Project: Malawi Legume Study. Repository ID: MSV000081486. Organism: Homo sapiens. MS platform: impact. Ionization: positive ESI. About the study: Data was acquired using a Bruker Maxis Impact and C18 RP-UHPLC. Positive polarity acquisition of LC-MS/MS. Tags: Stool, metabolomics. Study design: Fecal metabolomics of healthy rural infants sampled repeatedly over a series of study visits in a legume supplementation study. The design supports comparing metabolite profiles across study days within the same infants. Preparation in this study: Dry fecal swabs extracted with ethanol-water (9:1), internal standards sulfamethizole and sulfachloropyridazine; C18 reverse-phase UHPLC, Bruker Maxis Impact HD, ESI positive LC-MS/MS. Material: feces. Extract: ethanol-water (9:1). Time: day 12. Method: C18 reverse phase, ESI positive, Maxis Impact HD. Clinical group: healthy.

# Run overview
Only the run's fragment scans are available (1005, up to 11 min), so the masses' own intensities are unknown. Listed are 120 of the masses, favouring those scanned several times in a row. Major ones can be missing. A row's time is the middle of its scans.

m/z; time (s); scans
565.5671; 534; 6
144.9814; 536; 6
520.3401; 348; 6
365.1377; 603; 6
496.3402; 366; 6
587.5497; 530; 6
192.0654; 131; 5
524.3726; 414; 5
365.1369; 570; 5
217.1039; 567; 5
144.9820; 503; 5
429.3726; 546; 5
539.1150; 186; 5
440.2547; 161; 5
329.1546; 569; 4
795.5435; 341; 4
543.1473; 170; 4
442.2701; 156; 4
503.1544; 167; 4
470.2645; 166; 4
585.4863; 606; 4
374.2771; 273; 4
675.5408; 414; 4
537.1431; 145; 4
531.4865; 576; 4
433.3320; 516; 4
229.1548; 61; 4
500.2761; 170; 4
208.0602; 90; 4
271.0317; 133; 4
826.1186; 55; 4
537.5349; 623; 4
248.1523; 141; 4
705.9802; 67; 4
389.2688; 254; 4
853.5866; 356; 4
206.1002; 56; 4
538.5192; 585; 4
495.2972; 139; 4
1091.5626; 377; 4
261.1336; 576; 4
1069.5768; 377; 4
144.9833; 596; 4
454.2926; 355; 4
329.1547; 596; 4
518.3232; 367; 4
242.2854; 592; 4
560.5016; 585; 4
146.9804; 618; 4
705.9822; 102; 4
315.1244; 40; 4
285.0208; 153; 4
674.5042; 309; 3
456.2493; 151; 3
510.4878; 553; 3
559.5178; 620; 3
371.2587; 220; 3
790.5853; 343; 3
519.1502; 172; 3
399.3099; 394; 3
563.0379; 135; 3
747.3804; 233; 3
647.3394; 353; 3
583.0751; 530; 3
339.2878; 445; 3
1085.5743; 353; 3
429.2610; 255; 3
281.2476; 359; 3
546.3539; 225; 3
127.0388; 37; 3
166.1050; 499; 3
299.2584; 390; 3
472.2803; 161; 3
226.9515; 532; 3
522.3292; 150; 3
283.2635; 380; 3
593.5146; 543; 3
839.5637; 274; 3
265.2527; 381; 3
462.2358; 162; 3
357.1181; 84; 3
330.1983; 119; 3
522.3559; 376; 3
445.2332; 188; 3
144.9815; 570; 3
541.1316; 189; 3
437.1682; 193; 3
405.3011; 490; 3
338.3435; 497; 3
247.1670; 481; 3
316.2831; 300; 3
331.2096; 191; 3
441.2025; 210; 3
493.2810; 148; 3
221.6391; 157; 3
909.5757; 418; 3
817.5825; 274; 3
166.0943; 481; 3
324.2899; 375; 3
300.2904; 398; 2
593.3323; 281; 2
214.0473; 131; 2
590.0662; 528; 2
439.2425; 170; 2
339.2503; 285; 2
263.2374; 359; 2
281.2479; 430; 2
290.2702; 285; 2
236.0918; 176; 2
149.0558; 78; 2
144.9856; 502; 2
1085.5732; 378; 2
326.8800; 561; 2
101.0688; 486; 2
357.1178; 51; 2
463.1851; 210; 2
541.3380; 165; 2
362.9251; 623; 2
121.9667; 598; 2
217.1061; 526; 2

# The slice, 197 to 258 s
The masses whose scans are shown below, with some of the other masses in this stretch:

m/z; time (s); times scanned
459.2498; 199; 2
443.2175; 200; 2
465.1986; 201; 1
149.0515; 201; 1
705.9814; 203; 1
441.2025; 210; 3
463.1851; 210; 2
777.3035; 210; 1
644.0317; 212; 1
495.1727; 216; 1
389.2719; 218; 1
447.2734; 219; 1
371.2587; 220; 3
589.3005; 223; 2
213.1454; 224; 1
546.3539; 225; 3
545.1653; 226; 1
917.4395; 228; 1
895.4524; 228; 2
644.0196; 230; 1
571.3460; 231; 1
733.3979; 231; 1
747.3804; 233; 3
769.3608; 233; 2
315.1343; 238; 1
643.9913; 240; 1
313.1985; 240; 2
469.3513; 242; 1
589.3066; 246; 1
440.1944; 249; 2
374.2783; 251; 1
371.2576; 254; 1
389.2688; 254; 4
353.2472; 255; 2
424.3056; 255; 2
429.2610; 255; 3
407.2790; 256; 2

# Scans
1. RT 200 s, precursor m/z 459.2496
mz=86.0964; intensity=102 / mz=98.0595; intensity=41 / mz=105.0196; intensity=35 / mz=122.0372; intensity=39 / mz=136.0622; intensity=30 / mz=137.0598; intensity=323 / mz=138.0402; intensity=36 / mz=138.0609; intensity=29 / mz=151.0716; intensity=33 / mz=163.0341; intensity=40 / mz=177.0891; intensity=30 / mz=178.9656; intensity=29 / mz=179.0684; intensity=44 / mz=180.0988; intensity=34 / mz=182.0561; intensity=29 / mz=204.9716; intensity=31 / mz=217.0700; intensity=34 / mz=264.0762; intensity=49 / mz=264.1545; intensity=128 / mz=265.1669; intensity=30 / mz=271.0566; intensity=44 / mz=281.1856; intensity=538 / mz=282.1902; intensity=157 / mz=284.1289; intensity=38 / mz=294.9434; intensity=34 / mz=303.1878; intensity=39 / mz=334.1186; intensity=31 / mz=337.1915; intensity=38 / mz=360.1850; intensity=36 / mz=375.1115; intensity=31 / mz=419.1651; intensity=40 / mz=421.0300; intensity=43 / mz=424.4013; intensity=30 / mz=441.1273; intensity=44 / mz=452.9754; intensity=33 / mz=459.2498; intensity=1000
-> C25H35N2O6+; most likely C25H34N2O6 as [M+H]+. No structure assigned.
Candidates for C25H34N2O6 [M+H]+, with the chance of each:
COc1ccc(CC(=O)NCC(C)(C)CNC(=O)Cc2ccc(OC)c(OC)c2)cc1OC (0.09)
COc1cc(CCC(=O)NCCCCCNC(=O)CCc2ccc(O)c(OC)c2)ccc1O (in silico) (0.09)
not listed (0.82)
Fragment ions:
459.2498: C25H35N2O6+ (precursor)
337.1915: C21H25N2O2+ (C4H10O4 lost)
284.1289: C17H18NO3+ (C8H17NO3 lost)
281.1856: C15H25N2O3+ (C10H10O3 lost)
217.0700: C9H13O6+
163.0341: C4H7N2O5+
151.0716: C4H11N2O4+
138.0402: C3H8NO5+
137.0598: C8H9O2+
98.0595: C5H8NO+
86.0964: C5H12N+

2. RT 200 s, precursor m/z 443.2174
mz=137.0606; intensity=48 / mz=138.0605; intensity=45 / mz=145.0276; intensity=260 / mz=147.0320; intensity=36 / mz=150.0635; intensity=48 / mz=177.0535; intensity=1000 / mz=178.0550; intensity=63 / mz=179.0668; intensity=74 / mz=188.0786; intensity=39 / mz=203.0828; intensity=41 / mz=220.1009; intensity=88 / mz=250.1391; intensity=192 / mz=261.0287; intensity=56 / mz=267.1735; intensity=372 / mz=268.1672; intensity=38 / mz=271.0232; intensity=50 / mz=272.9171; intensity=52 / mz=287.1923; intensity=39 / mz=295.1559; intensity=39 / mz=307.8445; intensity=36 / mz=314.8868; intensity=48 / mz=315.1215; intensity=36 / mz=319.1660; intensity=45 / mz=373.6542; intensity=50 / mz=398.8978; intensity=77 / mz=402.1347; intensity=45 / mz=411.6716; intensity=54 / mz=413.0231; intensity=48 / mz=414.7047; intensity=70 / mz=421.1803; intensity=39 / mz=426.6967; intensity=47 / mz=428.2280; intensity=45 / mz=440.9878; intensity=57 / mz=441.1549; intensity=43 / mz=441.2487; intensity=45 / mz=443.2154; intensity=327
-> Best ion formula, uncertain: C24H31N2O6+.
Fragment ions:
443.2154: C24H31N2O6+ (precursor)
319.1660: C17H23N2O4+ (C7H8O2 lost)
267.1735: C19H23O+ (C5H8N2O5 lost)
203.0828: C11H11N2O2+
179.0668: C5H11N2O5+
177.0535: C10H9O3+
145.0276: C9H5O2+
137.0606: C8H9O2+

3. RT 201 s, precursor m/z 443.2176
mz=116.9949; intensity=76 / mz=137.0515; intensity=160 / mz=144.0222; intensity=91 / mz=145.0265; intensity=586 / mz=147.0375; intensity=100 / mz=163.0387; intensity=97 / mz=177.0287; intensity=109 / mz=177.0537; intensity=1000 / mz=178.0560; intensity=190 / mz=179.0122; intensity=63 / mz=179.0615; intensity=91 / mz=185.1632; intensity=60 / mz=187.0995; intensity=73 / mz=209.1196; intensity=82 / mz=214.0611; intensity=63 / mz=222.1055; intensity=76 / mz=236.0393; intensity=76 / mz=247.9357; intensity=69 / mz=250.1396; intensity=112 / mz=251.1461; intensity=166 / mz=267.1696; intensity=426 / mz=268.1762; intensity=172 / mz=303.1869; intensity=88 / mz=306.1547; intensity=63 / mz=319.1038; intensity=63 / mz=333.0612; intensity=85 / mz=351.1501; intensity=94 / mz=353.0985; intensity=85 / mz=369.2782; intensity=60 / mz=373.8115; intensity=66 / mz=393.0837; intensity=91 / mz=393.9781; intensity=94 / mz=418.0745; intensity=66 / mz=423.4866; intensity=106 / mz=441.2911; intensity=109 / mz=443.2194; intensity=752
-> Composition C24H31N2O6+; not identified further.
Fragment ions:
443.2194: C24H31N2O6+ (precursor)
303.1869: C21H23N2+ (C3H8O6 lost)
267.1696: C14H23N2O3+ (C10H8O3 lost)
185.1632: C10H21N2O+
177.0537: C10H9O3+
177.0287: C8H5N2O3+
163.0387: C9H7O3+

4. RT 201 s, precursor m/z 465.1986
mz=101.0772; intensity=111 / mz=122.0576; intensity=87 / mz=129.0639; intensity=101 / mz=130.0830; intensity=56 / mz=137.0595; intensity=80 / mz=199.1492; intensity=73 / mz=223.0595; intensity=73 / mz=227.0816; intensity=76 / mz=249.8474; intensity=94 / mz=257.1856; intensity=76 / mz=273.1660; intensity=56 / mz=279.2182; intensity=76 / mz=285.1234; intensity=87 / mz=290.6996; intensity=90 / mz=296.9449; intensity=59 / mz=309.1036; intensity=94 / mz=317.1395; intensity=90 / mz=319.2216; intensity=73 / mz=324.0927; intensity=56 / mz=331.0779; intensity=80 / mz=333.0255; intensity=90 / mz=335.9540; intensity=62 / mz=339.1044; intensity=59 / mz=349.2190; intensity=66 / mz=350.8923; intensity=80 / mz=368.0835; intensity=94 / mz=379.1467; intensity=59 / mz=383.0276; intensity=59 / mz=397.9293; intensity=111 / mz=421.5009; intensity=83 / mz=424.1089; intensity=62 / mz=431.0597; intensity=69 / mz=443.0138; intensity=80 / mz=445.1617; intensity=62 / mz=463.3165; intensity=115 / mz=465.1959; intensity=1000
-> Composition C24H30N2NaO6+; not identified further. This ion alone may not settle the call.

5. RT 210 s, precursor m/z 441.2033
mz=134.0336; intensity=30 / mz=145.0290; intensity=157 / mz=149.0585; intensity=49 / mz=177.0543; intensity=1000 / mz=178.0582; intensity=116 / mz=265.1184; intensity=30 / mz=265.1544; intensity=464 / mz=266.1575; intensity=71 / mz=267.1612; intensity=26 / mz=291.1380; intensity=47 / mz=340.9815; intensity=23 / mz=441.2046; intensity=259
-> Tentative: Diferuloyl putrescine (C24H28N2O6, [M+H]+), c1c(C=CC(=O)NCCCCNC(=O)C=Cc2ccc(O)c(OC)c2)ccc(O)c1OC, or a close isomer. (Benzenoids > Phenols).
Fragment ions:
441.2046: C24H29N2O6+ (precursor)
291.1380: C20H19O2+ (C4H10N2O4 lost)
265.1544: C14H21N2O3+ (C10H8O3 lost)
177.0543: C10H9O3+
149.0585: C9H9O2+
145.0290: C9H5O2+

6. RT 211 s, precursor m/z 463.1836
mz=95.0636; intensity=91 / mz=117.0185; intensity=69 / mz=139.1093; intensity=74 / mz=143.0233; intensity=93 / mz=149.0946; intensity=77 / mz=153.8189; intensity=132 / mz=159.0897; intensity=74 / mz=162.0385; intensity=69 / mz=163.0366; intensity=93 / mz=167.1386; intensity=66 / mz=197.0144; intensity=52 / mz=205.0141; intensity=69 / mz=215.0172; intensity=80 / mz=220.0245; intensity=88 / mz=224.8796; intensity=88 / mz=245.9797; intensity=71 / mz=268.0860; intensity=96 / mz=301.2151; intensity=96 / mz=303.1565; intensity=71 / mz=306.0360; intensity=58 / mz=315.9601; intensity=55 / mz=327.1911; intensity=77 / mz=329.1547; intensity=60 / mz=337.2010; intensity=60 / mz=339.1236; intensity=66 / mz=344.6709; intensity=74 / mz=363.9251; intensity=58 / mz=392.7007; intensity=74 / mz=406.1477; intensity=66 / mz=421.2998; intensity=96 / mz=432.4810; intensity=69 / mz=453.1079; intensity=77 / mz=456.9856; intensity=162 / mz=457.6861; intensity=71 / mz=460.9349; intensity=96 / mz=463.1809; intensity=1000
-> Elutes with scan 5, and the two masses fit one molecule, C24H28N2O6, as [M+H]+ there and [M+Na]+ here. The ion is then C24H28N2NaO6+.

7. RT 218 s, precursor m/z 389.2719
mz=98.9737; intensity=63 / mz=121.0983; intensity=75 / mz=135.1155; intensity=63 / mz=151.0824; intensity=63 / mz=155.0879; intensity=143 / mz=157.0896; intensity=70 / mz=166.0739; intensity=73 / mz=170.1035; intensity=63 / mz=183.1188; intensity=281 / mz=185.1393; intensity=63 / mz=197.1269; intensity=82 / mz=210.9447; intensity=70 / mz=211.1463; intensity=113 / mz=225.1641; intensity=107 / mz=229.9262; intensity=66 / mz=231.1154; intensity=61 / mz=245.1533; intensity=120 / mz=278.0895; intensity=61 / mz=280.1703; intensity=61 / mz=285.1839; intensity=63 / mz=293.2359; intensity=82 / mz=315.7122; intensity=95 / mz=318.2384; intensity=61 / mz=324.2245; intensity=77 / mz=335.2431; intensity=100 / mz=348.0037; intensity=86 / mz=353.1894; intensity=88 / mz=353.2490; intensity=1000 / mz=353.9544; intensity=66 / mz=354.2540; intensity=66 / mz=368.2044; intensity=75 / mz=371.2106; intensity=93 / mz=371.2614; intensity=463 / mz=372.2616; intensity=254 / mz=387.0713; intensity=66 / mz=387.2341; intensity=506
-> Composition C24H37O4+; not identified further. A better scan would help confirm this.

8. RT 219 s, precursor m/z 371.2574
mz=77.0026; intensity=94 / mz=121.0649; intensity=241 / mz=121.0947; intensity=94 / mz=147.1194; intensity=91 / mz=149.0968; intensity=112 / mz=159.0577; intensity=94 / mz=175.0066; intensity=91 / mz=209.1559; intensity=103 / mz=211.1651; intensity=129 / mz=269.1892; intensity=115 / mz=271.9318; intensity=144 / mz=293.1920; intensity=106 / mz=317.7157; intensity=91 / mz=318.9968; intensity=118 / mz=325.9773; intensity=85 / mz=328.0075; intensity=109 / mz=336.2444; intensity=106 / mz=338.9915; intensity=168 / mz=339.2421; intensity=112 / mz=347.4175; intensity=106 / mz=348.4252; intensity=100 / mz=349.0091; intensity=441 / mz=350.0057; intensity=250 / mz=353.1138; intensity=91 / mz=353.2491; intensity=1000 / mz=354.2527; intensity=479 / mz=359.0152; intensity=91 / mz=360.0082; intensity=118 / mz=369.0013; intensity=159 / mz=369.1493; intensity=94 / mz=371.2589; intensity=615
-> Best ion formula, uncertain: C24H35O3+.

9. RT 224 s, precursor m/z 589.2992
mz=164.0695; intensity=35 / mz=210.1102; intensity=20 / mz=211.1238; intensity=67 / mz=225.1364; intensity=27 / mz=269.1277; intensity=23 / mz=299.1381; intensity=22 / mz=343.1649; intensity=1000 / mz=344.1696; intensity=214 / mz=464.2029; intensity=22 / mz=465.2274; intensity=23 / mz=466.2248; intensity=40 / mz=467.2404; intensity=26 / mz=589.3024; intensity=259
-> [M+H]+ of C33H40N4O6; best candidate, uncertain: C=CC1=C(C)C(CC2=NC(=Cc3[nH]c(CC4NC(=O)C(C)=C4CC)c(C)c3CCC(=O)O)C(CCC(=O)O)=C2C)NC1=O. Class: Tetrapyrroles and derivatives.
Candidates for C33H40N4O6 [M+H]+, with the chance of each:
C=CC1=C(C)C(CC2=NC(=Cc3[nH]c(CC4NC(=O)C(C)=C4CC)c(C)c3CCC(=O)O)C(CCC(=O)O)=C2C)NC1=O (0.58)
not listed (0.42)
Fragment ions:
589.3024: C33H41N4O6+ (precursor)
343.1649: C19H23N2O4+
211.1238: C14H15N2+

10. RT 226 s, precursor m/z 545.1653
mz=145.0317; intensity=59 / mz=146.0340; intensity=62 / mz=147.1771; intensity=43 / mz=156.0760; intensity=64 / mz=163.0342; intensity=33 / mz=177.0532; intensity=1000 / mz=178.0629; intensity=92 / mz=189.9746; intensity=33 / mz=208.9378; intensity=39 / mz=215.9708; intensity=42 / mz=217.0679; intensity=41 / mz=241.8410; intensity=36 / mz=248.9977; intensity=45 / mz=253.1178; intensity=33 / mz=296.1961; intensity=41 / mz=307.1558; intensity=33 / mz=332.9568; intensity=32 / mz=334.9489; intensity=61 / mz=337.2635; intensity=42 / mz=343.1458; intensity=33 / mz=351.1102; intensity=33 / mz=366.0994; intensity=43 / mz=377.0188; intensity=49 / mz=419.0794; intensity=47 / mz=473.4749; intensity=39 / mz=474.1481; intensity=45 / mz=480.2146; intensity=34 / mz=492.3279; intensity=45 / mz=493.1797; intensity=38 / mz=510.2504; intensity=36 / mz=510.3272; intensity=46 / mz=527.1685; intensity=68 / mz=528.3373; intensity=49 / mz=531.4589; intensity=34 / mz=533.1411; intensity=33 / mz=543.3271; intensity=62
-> C27H29O12+; most likely C27H28O12 as [M+H]+. No structure assigned.
Candidates for C27H28O12 [M+H]+, with the chance of each:
methyl 3,4-dicaffeoylquinate, COC(=O)C1(O)CC(O)C(OC(=O)C=Cc2ccc(O)c(OC)c2)C(OC(=O)C=Cc2ccc(O)c(O)c2)C1 (0.04)
COC(=O)C1(O)CC(O)C(OC(=O)C=Cc2ccc(O)c(O)c2)C(OC(=O)C=Cc2ccc(OC)c(O)c2)C1 (0.04)
4,5-Diferuloylquinic acid, COc1cc(C=CC(=O)OC2CC(O)(C(=O)O)CC(O)C2OC(=O)C=Cc2ccc(O)c(OC)c2)ccc1O (0.03)
not listed (0.89)
Fragment ions:
177.0532: C10H9O3+

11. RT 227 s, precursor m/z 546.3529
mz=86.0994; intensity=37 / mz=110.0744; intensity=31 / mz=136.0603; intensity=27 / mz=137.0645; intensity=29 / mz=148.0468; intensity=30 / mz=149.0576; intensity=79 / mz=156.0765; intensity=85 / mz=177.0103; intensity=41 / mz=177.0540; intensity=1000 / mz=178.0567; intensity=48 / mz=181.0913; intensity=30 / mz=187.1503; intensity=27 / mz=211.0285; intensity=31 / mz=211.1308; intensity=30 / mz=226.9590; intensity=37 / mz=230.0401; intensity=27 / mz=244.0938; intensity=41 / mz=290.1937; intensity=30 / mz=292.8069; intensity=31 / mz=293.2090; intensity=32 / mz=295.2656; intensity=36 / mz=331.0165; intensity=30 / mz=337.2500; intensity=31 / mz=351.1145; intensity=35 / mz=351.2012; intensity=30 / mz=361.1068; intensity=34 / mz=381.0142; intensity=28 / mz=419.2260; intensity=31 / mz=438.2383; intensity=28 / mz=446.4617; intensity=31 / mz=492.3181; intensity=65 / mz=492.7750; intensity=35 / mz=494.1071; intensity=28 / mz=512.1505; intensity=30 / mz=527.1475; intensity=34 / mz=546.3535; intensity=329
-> [M+H]+ of C30H47N3O6; probably His-CA, CC(CCC(=O)NC(Cc1cnc[nH]1)C(=O)O)C1CCC2C3C(O)CC4CC(O)CCC4(C)C3CC(O)C12C or a near isomer. Class: Steroids and steroid derivatives. A better scan would help confirm this.
Candidates for C30H47N3O6 [M+H]+, with the chance of each:
His-CA, CC(CCC(=O)NC(Cc1cnc[nH]1)C(=O)O)C1CCC2C3C(O)CC4CC(O)CCC4(C)C3CC(O)C12C (0.37)
CC(CCC(=O)c1ncc(CC(N)C(=O)O)[nH]1)C1CCC2C3C(O)CC4CC(O)CCC4(C)C3CC(O)C12C (0.06)
not listed (0.57)
Fragment ions:
546.3535: C30H48N3O6+ (precursor)
177.0540: C10H9O3+
156.0765: C6H10N3O2+

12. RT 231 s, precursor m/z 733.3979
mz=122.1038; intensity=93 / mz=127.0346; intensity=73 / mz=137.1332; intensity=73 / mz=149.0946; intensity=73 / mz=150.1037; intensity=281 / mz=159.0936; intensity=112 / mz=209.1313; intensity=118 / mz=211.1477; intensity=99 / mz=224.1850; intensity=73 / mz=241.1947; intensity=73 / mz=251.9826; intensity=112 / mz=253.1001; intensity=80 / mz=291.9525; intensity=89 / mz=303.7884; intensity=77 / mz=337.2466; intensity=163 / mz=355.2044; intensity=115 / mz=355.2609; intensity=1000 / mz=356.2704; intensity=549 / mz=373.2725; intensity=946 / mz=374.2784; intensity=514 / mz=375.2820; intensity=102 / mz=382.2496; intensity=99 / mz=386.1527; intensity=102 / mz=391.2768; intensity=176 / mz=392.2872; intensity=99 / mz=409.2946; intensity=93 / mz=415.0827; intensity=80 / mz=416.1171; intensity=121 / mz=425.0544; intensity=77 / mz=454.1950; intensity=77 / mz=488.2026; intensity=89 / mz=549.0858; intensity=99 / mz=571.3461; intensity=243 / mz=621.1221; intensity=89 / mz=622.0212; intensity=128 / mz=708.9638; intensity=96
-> Best ion formula, uncertain: C36H61O15+.
Candidates for C36H60O15 [M+H]+, with the chance of each:
CC(CCC(=O)O)C1CCC2C3C(OC4OC(CO)C(O)C(O)C4O)CC4CC(O)CCC4(C)C3CC(OC3OC(CO)C(O)C(O)C3O)C12C (0.07)
CC(CCC(=O)OC1OC(COC2OC(CO)C(O)C(O)C2O)C(O)C(O)C1O)C1CCC2C3C(O)CC4CC(O)CCC4(C)C3CC(O)C12C (in silico) (0.04)
not listed (0.89)
Fragment ions:
571.3461: C30H51O10+ (C6H10O5 lost)
425.0544: C14H17O15+
409.2946: C24H41O5+
373.2725: C24H37O3+
355.2609: C24H35O2+
355.2044: C26H27O+
253.1001: C20H13+
241.1947: C18H25+
211.1477: C16H19+
209.1313: C16H17+
137.1332: C10H17+

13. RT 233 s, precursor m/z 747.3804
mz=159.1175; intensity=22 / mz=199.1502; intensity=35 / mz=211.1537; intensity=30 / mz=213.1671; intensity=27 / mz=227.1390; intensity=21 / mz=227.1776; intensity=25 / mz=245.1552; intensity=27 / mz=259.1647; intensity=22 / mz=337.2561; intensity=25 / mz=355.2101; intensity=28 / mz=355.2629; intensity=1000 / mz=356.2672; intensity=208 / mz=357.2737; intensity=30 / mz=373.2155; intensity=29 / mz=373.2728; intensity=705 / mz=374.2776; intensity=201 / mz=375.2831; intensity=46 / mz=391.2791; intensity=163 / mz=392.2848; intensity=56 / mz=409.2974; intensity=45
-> C36H59O16+; most likely C36H58O16 as [M+H]+. No structure assigned. Class: Steroids and steroid derivatives.
Candidates for C36H58O16 [M+H]+, with the chance of each:
CC(CCC(=O)O)C1CCC2C3C(O)CC4CC(OC5OC(C(=O)O)C(OC6OC(CO)C(O)C(O)C6O)C(O)C5O)CCC4(C)C3CC(O)C12C (in silico) (0.09)
CC(CCC(=O)O)C1CCC2C3C(O)CC4CC(OC5OC(C(=O)O)C(O)C(OC6OC(CO)C(O)C(O)C6O)C5O)CCC4(C)C3CC(O)C12C (in silico) (0.07)
not listed (0.84)
Fragment ions:
409.2974: C24H41O5+
373.2728: C24H37O3+
355.2629: C24H35O2+

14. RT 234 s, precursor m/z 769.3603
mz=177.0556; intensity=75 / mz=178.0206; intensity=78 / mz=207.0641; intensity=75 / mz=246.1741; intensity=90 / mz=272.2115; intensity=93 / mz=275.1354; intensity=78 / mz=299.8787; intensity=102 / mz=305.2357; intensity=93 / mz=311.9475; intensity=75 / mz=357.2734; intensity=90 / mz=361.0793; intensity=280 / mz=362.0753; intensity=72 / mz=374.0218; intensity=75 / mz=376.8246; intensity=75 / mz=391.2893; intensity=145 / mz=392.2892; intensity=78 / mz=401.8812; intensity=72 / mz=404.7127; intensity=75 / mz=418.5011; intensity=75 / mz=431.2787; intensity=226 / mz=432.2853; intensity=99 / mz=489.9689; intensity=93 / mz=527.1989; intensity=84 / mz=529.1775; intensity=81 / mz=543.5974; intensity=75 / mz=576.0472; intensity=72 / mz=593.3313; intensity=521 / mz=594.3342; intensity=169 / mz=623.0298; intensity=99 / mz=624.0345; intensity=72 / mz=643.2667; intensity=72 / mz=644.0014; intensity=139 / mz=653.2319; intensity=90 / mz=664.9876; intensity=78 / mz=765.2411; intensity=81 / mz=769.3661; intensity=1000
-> Elutes with scan 13, and together they fit one molecule, C36H58O16, as [M+H]+ there and [M+Na]+ here. The ion is then C36H58NaO16+.

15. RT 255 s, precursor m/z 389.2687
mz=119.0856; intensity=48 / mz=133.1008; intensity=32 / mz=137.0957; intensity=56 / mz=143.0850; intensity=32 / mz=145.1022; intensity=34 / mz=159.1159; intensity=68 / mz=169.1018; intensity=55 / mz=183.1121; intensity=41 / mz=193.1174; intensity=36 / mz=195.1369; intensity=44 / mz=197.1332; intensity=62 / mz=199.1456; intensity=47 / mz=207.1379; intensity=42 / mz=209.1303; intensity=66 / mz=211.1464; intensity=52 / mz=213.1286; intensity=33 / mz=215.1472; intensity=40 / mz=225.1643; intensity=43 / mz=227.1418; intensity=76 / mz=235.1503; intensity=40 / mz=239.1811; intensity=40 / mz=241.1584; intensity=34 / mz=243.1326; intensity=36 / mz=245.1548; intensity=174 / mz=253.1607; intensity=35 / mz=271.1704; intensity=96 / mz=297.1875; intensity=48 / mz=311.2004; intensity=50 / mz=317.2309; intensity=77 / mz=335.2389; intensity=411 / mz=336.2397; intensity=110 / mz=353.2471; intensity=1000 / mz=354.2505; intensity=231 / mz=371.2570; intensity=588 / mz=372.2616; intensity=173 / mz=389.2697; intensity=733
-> Composition C24H37O4+; not identified further. Class: Steroids and steroid derivatives.
Fragment ions:
389.2697: C24H37O4+ (precursor)
371.2570: C24H35O3+ (H2O lost)
353.2471: C24H33O2+ (2 H2O lost)
335.2389: C24H31O+ (3 H2O lost)
311.2004: C21H27O2+
271.1704: C18H23O2+ (C6H14O2 lost)
245.1548: C16H21O2+ (C8H16O2 lost)
227.1418: C16H19O+ (C8H18O3 lost)
225.1643: C17H21+ (C7H16O4 lost)
211.1464: C16H19+ (C8H18O4 lost)
207.1379: C13H19O2+ (C11H18O2 lost)
197.1332: C15H17+ (C9H20O4 lost)
195.1369: C12H19O2+ (C12H18O2 lost)
169.1018: C13H13+
159.1159: C12H15+
137.0957: C9H13O+
119.0856: C9H11+

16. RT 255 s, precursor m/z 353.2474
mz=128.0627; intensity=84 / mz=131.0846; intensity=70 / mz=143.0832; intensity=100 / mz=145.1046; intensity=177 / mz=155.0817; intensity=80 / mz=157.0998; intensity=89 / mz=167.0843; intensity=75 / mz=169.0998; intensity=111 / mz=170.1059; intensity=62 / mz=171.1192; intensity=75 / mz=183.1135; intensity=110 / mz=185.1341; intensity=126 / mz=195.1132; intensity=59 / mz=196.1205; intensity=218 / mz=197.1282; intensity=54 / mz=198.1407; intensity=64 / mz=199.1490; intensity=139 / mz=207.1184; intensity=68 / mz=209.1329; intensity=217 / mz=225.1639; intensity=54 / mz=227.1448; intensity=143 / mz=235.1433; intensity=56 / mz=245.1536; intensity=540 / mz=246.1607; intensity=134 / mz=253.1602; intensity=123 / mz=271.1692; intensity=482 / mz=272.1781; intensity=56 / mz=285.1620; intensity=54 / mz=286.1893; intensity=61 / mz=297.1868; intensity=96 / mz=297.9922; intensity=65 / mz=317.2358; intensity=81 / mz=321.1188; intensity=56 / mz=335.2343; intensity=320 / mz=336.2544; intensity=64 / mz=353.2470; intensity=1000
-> Composition C24H33O2+; not identified further. Class: Steroids and steroid derivatives.
Fragment ions:
353.2470: C24H33O2+ (precursor)
335.2343: C24H31O+ (H2O lost)
297.1868: C20H25O2+ (C4H8 lost)
271.1692: C18H23O2+ (C6H10 lost)
253.1602: C18H21O+ (C6H12O lost)
245.1536: C16H21O2+ (C8H12 lost)
225.1639: C17H21+ (C7H12O2 lost)
209.1329: C16H17+ (C8H16O2 lost)
199.1490: C15H19+ (C9H14O2 lost)
169.0998: C13H13+ (C11H20O2 lost)
167.0843: C13H11+ (C11H22O2 lost)
157.0998: C12H13+ (C12H20O2 lost)
131.0846: C10H11+

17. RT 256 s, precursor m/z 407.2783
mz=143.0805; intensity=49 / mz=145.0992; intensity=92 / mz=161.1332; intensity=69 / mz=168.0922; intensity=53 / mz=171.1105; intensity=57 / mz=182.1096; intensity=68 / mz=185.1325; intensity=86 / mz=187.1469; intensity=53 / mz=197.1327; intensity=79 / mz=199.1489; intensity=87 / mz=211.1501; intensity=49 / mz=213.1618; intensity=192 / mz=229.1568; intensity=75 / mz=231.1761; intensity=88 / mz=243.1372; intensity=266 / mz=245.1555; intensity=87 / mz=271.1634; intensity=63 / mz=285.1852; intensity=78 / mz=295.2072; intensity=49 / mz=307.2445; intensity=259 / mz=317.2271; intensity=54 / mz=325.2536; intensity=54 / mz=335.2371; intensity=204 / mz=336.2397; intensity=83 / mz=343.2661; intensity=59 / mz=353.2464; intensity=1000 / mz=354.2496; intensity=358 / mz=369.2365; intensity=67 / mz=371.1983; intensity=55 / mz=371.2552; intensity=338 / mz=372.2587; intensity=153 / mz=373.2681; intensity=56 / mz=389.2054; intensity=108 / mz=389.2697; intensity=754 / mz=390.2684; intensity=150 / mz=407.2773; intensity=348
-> [M+H]+ of C24H38O5; best candidate, uncertain: 3-alpha-7-beta-12-keto, CC(CCC(=O)O)C1CCC2C3C(O)CC4CC(O)CCC4(C)C3CC(=O)C12C. Class: Steroids and steroid derivatives.
Candidates for C24H38O5 [M+H]+, with the chance of each:
3-alpha-7-beta-12-keto, CC(CCC(=O)O)C1CCC2C3C(O)CC4CC(O)CCC4(C)C3CC(=O)C12C (0.56)
3alpha,12beta-Dihydroxy-11-oxo-5beta-cholan-24-oic Acid, CC(CCC(=O)O)C1CCC2C3CCC4CC(O)CCC4(C)C3C(=O)C(O)C12C (0.05)
CC(CCC(=O)O)C1CC(=O)C2C3CCC4CC(O)CCC4(C)C3CC(O)C12C (0.04)
not listed (0.35)
Fragment ions:
407.2773: C24H39O5+ (precursor)
389.2697: C24H37O4+ (H2O lost)
371.2552: C24H35O3+ (2 H2O lost)
353.2464: C24H33O2+ (3 H2O lost)
335.2371: C24H31O+
325.2536: C23H33O+
317.2271: C24H29+
295.2072: C21H27O+
229.1568: C16H21O+ (C8H18O4 lost)
213.1618: C16H21+ (C8H18O5 lost)
199.1489: C15H19+
197.1327: C15H17+
187.1469: C14H19+
185.1325: C14H17+
161.1332: C12H17+

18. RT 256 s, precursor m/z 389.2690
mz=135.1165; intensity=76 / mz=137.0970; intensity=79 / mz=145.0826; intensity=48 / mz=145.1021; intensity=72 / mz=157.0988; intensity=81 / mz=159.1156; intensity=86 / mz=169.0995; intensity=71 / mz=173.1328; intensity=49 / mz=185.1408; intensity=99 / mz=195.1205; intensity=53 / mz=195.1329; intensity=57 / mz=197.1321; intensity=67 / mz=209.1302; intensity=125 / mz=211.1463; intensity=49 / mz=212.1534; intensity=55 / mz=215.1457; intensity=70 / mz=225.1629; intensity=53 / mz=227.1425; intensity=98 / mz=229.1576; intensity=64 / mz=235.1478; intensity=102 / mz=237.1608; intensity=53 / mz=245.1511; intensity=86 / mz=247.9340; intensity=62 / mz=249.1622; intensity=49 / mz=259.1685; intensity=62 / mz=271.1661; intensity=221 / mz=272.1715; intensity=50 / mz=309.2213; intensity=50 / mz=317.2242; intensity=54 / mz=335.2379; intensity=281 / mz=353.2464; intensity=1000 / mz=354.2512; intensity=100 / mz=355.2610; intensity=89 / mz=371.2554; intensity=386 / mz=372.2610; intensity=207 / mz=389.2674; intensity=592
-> Comes out with scan 17, and the two masses fit one molecule, C24H38O5, as [M+H]+ there and [M+H-H2O]+ here. That would make the ion C24H37O4+.
Fragment ions:
389.2674: C24H37O4+ (precursor)
371.2554: C24H35O3+ (H2O lost)
353.2464: C24H33O2+ (2 H2O lost)
335.2379: C24H31O+ (3 H2O lost)
317.2242: C24H29+
309.2213: C22H29O+
259.1685: C17H23O2+ (C7H14O2 lost)
229.1576: C16H21O+ (C8H16O3 lost)
227.1425: C16H19O+ (C8H18O3 lost)
225.1629: C17H21+ (C7H16O4 lost)
211.1463: C16H19+ (C8H18O4 lost)
197.1321: C15H17+ (C9H20O4 lost)
173.1328: C13H17+
159.1156: C12H15+
145.1021: C11H13+
137.0970: C9H13O+
135.1165: C10H15+

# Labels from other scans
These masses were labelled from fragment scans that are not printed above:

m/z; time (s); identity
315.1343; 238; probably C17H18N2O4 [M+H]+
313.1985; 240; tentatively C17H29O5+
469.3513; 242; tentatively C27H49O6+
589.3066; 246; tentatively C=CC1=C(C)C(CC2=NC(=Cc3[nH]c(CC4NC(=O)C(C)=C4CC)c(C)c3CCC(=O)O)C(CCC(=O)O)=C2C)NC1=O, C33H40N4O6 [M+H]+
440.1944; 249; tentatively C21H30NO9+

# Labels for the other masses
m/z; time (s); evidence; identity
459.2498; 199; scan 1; probably C25H34N2O6 [M+H]+
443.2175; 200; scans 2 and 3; tentatively C24H31N2O6+
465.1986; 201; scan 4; probably C24H30N2NaO6+
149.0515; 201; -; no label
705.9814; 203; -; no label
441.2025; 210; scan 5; tentatively Diferuloyl putrescine or an isomer, C24H28N2O6 [M+H]+
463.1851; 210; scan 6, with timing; probably [M+Na]+ of the molecule that gives 441.2025 (tentatively Diferuloyl putrescine or an isomer)
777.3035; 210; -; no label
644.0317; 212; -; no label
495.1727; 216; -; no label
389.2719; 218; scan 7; probably C24H37O4+
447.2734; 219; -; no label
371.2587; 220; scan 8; tentatively C24H35O3+
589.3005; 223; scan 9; tentatively C=CC1=C(C)C(CC2=NC(=Cc3[nH]c(CC4NC(=O)C(C)=C4CC)c(C)c3CCC(=O)O)C(CCC(=O)O)=C2C)NC1=O, C33H40N4O6 [M+H]+
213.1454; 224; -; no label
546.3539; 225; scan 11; likely His-CA or an isomer, C30H47N3O6 [M+H]+
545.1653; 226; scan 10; probably C27H28O12 [M+H]+
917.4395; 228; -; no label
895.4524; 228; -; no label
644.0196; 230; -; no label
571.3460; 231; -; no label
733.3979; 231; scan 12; tentatively C36H61O15+
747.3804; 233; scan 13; probably C36H58O16 [M+H]+
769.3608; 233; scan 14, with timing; probably [M+Na]+ of the molecule that gives 747.3804 (C36H58O16)
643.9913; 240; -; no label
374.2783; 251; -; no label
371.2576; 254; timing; probably [M+H-2H2O]+ of the molecule that gives 407.2790 (tentatively 3-alpha-7-beta-12-keto)
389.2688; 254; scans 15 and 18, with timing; probably [M+H-H2O]+ of the molecule that gives 407.2790 (tentatively 3-alpha-7-beta-12-keto)
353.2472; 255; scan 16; C24H33O2+
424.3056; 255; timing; probably [M+NH4]+ of the molecule that gives 407.2790 (tentatively 3-alpha-7-beta-12-keto)
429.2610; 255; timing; probably [M+Na]+ of the molecule that gives 407.2790 (tentatively 3-alpha-7-beta-12-keto)
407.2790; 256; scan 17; tentatively 3-alpha-7-beta-12-keto, C24H38O5 [M+H]+

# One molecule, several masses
- At 210 s, 2 masses probably come from one molecule, tentatively Diferuloyl putrescine or an isomer (C24H28N2O6): 441.2025 [M+H]+ and 463.1851 [M+Na]+.
- At 233 s, 2 masses probably come from one molecule, C36H58O16: 747.3804 [M+H]+ and 769.3608 [M+Na]+.
- At 256 s, 5 masses probably come from one molecule, tentatively 3-alpha-7-beta-12-keto (C24H38O5): 407.2790 [M+H]+, 429.2610 [M+Na]+, 424.3056 [M+NH4]+, 389.2688 [M+H-H2O]+ and 371.2576 [M+H-2H2O]+.